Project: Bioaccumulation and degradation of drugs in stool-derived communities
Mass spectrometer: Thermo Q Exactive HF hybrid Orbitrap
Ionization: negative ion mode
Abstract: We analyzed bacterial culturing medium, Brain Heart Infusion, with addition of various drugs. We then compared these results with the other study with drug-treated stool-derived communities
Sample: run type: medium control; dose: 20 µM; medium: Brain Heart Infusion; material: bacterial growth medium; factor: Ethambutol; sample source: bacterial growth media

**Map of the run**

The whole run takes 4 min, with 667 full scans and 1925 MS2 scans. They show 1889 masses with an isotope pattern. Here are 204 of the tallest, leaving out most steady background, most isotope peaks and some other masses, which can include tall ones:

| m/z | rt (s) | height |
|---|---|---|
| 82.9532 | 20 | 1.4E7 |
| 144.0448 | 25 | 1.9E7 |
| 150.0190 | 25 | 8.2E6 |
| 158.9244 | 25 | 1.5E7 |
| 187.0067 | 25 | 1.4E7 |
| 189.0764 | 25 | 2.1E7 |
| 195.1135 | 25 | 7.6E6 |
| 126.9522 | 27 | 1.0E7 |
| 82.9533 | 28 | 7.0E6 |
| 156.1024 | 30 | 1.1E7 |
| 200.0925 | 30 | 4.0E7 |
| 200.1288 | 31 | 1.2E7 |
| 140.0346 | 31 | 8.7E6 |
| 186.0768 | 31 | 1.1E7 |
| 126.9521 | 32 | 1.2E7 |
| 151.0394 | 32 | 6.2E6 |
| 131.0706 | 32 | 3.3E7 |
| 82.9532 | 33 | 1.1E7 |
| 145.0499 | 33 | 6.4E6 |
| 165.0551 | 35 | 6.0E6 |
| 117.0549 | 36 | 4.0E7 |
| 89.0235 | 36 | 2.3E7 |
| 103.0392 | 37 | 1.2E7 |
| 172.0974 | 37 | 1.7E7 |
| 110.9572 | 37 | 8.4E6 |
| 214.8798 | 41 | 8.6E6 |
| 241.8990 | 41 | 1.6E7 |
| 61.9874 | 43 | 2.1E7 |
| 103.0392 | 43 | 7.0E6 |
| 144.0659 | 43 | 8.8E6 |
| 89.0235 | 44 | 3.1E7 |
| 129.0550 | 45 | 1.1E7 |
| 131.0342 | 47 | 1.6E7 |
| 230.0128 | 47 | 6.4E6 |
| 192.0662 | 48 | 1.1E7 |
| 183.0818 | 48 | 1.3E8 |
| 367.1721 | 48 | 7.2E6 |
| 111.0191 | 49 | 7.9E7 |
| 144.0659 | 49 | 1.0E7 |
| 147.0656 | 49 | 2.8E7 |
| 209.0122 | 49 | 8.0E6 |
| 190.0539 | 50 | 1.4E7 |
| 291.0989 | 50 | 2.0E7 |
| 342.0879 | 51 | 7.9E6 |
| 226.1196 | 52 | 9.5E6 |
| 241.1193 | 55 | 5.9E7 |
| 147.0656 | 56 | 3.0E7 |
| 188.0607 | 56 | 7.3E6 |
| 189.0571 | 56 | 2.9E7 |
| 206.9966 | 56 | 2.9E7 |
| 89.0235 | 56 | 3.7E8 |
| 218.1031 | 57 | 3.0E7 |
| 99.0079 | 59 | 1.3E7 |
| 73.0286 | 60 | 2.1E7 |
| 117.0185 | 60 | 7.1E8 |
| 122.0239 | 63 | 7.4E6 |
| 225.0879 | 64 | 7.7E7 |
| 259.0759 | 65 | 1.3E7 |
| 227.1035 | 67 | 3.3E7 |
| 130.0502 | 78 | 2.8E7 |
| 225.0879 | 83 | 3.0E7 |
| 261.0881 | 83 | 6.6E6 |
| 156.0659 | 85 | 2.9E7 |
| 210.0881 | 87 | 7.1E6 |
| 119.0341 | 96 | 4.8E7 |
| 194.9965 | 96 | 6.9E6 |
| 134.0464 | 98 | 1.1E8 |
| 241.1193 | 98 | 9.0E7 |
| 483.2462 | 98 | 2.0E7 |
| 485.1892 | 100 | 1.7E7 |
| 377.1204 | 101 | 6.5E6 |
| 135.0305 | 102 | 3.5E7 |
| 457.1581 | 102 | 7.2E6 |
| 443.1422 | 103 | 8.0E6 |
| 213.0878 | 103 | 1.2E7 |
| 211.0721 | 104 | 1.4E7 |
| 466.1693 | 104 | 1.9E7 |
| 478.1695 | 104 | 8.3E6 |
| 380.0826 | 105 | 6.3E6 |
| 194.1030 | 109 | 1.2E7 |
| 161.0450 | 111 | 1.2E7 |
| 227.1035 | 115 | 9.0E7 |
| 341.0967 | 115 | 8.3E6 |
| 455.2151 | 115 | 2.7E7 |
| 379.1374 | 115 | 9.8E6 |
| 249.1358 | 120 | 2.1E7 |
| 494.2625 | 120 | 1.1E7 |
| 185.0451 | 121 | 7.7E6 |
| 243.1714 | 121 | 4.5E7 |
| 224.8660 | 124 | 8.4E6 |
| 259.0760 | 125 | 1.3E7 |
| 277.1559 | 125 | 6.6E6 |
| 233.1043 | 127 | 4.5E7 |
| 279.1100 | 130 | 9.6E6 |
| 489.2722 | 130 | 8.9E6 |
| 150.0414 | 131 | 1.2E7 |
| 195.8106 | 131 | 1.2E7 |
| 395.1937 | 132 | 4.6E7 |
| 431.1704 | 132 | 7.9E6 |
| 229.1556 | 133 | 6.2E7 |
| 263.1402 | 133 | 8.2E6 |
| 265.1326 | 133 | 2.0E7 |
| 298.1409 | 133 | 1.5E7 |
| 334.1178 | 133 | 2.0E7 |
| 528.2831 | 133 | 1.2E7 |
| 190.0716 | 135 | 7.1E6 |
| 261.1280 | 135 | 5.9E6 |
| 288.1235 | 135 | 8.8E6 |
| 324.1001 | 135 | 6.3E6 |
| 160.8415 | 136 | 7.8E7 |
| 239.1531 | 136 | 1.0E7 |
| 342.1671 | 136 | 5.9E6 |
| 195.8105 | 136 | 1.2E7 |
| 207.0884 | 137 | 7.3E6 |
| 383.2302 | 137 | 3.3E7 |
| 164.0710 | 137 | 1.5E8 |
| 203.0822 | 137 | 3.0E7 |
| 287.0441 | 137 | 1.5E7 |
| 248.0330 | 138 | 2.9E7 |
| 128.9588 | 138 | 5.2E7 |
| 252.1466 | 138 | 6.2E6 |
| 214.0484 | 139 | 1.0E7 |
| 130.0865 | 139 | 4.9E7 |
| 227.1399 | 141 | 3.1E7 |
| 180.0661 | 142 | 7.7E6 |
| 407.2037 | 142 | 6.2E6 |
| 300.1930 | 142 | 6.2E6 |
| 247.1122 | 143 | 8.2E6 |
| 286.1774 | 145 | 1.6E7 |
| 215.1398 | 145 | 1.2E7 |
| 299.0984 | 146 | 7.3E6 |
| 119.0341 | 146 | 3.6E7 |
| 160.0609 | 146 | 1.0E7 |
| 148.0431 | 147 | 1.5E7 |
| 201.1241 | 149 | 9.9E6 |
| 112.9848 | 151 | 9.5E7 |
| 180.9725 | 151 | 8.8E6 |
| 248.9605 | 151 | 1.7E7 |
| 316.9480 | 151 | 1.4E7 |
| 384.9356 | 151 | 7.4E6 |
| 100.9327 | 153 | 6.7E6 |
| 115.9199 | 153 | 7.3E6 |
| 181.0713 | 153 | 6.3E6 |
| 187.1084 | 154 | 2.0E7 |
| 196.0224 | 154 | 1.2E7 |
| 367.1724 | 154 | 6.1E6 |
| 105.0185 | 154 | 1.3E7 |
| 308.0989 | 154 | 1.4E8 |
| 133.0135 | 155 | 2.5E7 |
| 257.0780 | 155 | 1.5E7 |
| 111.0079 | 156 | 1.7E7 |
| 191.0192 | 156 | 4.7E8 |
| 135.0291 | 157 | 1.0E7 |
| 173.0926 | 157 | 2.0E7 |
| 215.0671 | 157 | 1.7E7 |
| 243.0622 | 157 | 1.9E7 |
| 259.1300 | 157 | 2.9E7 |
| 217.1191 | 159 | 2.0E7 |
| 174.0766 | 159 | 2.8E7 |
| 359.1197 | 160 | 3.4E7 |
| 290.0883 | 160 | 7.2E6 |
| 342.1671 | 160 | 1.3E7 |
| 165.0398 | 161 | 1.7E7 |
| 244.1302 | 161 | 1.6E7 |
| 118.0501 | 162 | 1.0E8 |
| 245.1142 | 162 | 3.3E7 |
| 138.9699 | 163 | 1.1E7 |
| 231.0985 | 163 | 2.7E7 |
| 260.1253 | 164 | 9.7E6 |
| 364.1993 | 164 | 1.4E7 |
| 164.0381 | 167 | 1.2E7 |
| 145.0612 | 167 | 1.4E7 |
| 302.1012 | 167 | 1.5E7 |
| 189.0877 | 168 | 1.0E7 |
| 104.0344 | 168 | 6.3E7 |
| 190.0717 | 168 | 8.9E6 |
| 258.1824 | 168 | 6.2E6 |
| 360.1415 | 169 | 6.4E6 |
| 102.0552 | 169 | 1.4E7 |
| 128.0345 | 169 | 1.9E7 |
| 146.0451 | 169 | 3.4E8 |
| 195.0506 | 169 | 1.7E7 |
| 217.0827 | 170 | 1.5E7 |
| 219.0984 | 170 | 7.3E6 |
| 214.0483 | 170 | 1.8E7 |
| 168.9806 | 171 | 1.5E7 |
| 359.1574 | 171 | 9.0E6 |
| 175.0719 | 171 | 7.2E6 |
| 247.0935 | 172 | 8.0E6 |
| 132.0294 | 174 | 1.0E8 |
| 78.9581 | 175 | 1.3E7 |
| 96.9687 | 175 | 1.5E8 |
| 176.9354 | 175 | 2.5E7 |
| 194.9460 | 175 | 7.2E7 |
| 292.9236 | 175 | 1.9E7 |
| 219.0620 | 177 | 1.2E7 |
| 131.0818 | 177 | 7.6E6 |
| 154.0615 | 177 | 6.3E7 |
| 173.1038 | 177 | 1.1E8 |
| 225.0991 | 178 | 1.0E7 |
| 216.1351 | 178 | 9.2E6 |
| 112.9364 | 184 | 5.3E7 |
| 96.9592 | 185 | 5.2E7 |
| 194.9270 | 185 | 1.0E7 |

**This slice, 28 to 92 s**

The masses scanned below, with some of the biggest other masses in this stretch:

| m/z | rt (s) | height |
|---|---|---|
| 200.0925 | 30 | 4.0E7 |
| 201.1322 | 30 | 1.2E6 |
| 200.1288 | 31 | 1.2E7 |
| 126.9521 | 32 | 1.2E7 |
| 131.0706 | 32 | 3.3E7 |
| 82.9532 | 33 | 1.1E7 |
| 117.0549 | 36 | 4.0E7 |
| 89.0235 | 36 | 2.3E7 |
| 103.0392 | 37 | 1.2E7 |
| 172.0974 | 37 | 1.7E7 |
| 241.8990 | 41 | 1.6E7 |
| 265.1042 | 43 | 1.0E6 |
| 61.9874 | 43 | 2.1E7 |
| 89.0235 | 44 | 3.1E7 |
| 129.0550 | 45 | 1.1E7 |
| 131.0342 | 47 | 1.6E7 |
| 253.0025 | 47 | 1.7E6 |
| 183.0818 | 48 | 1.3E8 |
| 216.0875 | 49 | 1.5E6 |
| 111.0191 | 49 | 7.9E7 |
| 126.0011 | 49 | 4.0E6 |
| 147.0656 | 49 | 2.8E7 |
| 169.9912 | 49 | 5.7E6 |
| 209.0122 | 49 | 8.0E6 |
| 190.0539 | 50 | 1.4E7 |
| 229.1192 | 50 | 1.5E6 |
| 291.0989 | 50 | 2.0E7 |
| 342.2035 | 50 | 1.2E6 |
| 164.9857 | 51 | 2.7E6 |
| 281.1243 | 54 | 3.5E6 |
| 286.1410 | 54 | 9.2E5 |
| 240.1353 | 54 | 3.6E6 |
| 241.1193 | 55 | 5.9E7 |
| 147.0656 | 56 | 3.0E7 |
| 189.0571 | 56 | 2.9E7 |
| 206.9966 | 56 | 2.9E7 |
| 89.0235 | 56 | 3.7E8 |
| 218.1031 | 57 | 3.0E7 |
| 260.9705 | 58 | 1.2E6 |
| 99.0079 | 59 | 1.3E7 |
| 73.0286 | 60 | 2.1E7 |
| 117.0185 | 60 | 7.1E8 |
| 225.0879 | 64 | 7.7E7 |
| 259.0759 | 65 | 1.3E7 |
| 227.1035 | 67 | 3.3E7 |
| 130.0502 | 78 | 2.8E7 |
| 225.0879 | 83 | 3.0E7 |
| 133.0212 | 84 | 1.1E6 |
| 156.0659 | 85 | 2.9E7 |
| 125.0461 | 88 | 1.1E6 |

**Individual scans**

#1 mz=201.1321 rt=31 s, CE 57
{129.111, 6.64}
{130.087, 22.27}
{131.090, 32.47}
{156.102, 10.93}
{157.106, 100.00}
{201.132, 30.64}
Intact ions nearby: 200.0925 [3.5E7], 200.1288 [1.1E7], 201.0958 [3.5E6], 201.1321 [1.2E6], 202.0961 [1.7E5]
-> The ion is C10H18NO3-. The selected precursor is its M+1 isotope peak. The spectrum may be mixed.

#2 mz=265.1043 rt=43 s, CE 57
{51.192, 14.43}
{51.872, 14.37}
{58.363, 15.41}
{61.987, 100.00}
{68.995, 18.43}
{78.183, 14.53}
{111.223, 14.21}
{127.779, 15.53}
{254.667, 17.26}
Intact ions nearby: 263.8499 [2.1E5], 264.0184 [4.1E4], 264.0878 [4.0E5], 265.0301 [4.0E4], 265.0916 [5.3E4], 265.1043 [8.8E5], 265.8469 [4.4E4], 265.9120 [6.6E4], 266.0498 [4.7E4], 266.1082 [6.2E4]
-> Best ion formula, uncertain: C9H17N2O7-. Much of the strong signal is not assigned to this ion.

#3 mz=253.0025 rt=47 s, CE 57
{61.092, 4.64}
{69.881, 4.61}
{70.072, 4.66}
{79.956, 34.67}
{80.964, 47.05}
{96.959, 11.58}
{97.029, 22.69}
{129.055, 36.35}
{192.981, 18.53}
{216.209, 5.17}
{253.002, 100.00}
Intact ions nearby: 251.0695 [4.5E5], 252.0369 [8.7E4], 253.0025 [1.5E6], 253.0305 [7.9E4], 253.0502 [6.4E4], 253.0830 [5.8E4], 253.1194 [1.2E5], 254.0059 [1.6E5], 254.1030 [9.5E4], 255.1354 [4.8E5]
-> Best ion formula, uncertain: C7H9O8S-. Confidence 0.83.
Peak assignments:
80.964: HO3S-
96.959: HO4S-
97.029: C5H5O2-
129.055: C6H9O3-
192.981: C5H5O6S- (loss of C2H4O2)
253.002: C7H9O8S- precursor

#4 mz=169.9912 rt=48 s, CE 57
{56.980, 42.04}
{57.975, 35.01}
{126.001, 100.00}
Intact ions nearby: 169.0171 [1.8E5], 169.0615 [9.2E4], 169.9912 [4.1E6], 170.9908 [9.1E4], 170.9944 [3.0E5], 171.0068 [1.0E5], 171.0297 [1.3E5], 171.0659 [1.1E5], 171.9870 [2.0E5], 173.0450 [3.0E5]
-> C6H4NO3S-; most likely C6H5NO3S as [M-H]-. No structure assigned. Confidence 0.99.
Peak assignments:
56.980: C2HS-
57.975: CNS-
126.001: C5H4NOS- (loss of CO2)
Ranked candidates for C6H5NO3S [M-H]-:
2-acetyl-1,3-thiazole-4-carboxylic acid, CC(=O)c1nc(C(=O)O)cs1 (0.23)
5-acetyl-1,3-thiazole-2-carboxylic acid, CC(=O)c1cnc(C(=O)O)s1 (0.04)
2-acetyl-1,3-thiazole-5-carboxylic acid, CC(=O)c1ncc(C(=O)O)s1 (0.03)
none of these (0.70)

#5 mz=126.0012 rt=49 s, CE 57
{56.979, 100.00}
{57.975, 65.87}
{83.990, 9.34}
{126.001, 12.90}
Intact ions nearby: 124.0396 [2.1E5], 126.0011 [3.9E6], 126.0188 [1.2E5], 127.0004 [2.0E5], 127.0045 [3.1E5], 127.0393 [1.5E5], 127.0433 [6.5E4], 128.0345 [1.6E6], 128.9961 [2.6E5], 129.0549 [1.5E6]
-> Elutes with scan 4, which has this ion among its fragments, so it may be a piece broken off in the ion source. Without that clue: The ion is C5H4NOS-. Confidence 1.00.
Peak assignments:
56.979: C2HS- (loss of C3H3NO)
57.975: CNS- (loss of C4H4O)
83.990: C3H2NS- (loss of C2H2O)
126.001: C5H4NOS- precursor

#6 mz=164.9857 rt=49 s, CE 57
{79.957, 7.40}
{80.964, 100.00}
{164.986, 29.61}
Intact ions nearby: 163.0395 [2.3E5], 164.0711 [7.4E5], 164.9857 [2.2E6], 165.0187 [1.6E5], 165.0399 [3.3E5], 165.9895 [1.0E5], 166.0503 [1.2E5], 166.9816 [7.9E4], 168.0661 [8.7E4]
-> C4H5O5S-; most likely C4H6O5S as [M-H]-. No structure assigned. Confidence 0.99.
Peak assignments:
80.964: HO3S- (loss of C4H4O2)
164.986: C4H5O5S- precursor
Ranked candidates for C4H6O5S [M-H]-:
5-oxooxolane-3-sulfonic acid, O=C1CC(S(=O)(=O)O)CO1 (0.20)
5-oxooxolane-2-sulfonic acid, O=C1CCC(S(=O)(=O)O)O1 (0.10)
2-oxooxolane-3-sulfonic acid, O=C1OCCC1S(=O)(=O)O (0.04)
none of these (0.66)

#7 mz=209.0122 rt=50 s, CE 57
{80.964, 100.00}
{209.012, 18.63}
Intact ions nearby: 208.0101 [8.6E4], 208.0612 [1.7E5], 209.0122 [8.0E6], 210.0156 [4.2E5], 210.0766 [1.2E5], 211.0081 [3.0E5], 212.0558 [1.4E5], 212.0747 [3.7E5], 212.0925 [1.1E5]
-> C6H9O6S-; most likely C6H10O6S as [M-H]-. No structure assigned. Confidence 1.00.
Peak assignments:
80.964: HO3S-
209.012: C6H9O6S- precursor

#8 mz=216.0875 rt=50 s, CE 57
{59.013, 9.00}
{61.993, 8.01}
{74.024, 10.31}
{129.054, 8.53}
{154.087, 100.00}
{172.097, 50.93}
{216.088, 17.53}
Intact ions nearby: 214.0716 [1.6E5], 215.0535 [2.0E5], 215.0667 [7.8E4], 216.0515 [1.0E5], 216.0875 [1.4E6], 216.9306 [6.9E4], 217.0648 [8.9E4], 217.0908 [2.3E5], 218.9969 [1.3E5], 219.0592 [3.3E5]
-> The ion is C9H14NO5-. Confidence 0.99.
Peak assignments:
59.013: C2H3O2-
74.024: C2H4NO2-
129.054: C6H9O3- (loss of C3H5NO2)
154.087: C8H12NO2- (loss of CH2O3)
172.097: C8H14NO3- (loss of CO2)
216.088: C9H14NO5- precursor

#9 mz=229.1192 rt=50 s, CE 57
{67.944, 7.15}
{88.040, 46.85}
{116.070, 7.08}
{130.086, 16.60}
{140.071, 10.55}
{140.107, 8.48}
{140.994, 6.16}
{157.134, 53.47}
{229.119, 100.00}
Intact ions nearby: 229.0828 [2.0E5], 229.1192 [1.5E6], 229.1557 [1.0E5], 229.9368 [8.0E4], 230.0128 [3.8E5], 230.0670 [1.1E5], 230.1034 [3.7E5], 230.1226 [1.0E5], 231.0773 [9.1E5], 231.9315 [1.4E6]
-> C10H17N2O4-; most likely C10H18N2O4 as [M-H]-. No structure assigned. Confidence 0.98. Likely class: Carboxylic acids and derivatives.
Peak assignments:
88.040: C3H6NO2-
116.070: C5H10NO2-
130.086: C6H12NO2- (loss of C4H5NO2)
140.071: C7H10NO2- (loss of C3H7NO2)
140.107: C8H14NO- (loss of C2H3NO3)
157.134: C8H17N2O- (loss of C2O3)
229.119: C10H17N2O4- precursor

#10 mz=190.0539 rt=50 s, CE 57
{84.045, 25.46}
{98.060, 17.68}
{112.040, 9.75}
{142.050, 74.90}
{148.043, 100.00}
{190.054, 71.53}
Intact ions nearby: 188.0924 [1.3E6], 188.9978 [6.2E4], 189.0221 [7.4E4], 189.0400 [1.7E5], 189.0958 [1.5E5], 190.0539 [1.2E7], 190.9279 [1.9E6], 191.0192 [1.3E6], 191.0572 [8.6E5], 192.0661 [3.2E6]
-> Level 2: N-acetyl-dl-methionine | C7H13NO3S | [M-H]- | CSCCC(N=C(C)O)C(=O)O No standard was run, so an isomer is possible. (Organic acids and derivatives > Carboxylic acids and derivatives).
Peak assignments:
84.045: C4H6NO-
98.060: C5H8NO- (loss of C2H4O2S)
112.040: C5H6NO2- (loss of C2H6OS)
142.050: C6H8NO3- (loss of CH4S)
148.043: C5H10NO2S- (loss of C2H2O)
190.054: C7H12NO3S- precursor

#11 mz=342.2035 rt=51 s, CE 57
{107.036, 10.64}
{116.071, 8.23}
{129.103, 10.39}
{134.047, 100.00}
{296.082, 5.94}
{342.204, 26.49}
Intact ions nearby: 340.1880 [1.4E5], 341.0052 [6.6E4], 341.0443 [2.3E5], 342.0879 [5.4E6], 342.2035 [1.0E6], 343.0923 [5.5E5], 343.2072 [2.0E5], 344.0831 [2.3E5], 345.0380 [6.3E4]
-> Small ions: 116.071 C5H10NO2-. Formula: undetermined. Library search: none. The spectrum may be mixed.

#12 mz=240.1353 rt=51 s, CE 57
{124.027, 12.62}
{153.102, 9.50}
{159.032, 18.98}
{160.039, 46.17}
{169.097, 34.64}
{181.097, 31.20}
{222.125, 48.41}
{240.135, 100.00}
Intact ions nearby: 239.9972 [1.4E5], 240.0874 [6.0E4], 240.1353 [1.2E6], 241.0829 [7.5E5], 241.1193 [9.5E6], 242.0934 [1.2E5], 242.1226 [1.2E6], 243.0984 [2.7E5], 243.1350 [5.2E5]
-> [M-H]- of C11H19N3O3; a weak lead is CC(C)CC1NC(=O)C(CCC(N)=O)NC1=O or something close to it. Confidence 0.57. Likely class: Carboxylic acids and derivatives.
Peak assignments:
153.102: C8H13N2O- (loss of C3H5NO2)
169.097: C8H13N2O2- (loss of C3H5NO)
181.097: C9H13N2O2- (loss of C2H5NO)
222.125: C11H16N3O2- (loss of H2O)
240.135: C11H18N3O3- precursor

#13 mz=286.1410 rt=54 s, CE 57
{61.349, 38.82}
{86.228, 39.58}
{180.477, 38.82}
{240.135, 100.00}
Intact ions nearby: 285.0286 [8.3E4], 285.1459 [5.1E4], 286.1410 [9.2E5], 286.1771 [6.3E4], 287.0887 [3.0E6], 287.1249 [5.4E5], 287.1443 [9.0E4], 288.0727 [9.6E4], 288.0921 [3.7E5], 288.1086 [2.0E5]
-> Appears at about the same time as scan 12, and together they fit one molecule, C11H19N3O3, as [M-H]- there and [M+HCOO]- here. That would make the ion C12H20N3O5-.

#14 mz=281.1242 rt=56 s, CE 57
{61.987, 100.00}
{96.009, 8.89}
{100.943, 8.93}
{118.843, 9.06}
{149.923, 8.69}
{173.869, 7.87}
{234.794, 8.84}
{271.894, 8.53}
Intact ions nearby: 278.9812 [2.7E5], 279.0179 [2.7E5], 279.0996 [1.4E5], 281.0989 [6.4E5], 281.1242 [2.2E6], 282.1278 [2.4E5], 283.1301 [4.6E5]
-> Small ions: 96.009 C4H2NO2-. Formula candidates: C12H17N4O4- 0.18. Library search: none.

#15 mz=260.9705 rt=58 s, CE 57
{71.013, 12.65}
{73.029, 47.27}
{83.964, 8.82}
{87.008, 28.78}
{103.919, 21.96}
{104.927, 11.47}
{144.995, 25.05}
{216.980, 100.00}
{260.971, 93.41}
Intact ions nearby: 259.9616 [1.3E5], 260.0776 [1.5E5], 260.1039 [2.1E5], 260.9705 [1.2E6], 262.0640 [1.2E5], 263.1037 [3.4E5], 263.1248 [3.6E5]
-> Neutral losses: CO2 to 216.980. Formula candidates: C8H5O8S- 0.51. If right, neutral C8H6O8S, [M-H]-. Assuming C8H5O8S-: fragment formulas: 216.980 C7H5O6S-, 144.995 C5H5O3S-. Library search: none.

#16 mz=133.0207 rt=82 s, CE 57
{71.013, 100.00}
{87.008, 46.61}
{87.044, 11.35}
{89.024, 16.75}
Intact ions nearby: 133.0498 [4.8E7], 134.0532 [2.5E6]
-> Small ions: 87.044 C4H7O2-, 71.013 C3H3O2-. Formula: undetermined. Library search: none. The spectrum may be mixed.

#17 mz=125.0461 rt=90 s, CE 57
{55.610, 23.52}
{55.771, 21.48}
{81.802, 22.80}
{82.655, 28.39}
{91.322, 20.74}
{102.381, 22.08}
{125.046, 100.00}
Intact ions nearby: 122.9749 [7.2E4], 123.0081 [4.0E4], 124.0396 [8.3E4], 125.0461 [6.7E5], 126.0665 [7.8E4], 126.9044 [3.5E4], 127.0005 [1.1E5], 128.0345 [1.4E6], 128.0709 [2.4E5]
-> The ion is C4H5N4O-. A better scan would help confirm this. Much of the strong signal is not assigned to this ion.

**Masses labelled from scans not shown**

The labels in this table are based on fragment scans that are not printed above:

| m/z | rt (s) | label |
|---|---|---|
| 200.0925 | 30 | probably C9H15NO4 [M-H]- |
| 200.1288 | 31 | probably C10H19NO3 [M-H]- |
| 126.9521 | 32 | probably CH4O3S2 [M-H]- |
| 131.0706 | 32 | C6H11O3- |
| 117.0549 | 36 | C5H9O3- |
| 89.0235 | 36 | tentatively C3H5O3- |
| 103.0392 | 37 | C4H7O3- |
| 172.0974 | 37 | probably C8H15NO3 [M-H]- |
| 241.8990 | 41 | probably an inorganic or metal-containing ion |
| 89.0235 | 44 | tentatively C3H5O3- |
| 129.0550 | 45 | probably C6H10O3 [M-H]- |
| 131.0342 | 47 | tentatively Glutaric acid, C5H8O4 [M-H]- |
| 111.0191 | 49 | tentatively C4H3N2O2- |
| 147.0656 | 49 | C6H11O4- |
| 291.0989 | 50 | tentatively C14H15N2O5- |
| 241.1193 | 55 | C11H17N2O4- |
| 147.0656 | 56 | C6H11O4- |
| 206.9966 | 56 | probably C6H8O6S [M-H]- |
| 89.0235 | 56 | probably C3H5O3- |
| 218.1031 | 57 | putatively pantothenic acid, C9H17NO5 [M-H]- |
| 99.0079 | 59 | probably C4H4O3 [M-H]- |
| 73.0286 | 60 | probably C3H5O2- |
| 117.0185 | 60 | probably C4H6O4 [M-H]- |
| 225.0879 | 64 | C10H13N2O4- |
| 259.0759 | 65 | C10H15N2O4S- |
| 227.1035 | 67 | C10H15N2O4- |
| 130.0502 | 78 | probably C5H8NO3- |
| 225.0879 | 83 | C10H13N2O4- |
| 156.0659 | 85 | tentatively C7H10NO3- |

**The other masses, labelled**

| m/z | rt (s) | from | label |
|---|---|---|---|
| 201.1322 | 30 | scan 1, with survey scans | probably an isotope peak of 200.1288 |
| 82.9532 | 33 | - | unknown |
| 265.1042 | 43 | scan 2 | tentatively C9H17N2O7- (the spectrum may be mixed) |
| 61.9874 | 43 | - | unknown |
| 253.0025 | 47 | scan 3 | tentatively C7H9O8S- |
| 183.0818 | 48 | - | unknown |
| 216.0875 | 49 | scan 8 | C9H14NO5- |
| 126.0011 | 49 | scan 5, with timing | C5H4NOS-, probably an in-source fragment of the molecule that gives 169.9912 (C6H5NO3S) |
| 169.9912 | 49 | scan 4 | probably C6H5NO3S [M-H]- |
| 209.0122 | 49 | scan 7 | probably C6H10O6S [M-H]- |
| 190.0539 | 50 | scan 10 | putatively N-acetyl-dl-methionine, C7H13NO3S [M-H]- |
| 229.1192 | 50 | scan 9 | probably C10H18N2O4 [M-H]- |
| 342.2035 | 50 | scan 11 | unknown |
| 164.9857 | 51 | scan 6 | probably C4H6O5S [M-H]- |
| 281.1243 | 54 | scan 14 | unknown |
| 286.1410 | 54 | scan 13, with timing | probably [M+HCOO]- of the molecule that gives 240.1353 (tentatively CC(C)CC1NC(=O)C(CCC(N)=O)NC1=O or an isomer) |
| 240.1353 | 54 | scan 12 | tentatively CC(C)CC1NC(=O)C(CCC(N)=O)NC1=O or an isomer, C11H19N3O3 [M-H]- |
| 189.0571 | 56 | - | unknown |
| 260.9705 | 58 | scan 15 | unknown |
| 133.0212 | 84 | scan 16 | unknown |
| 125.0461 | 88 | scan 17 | probably C4H5N4O- (the spectrum may be mixed) |

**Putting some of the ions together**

- At 49 s, 2 masses probably come from one molecule, C6H5NO3S: 169.9912 [M-H]- and 126.0011 fragment.
- At 54 s, 2 masses probably come from one molecule, tentatively CC(C)CC1NC(=O)C(CCC(N)=O)NC1=O or an isomer (C11H19N3O3): 240.1353 [M-H]- and 286.1410 [M+HCOO]-.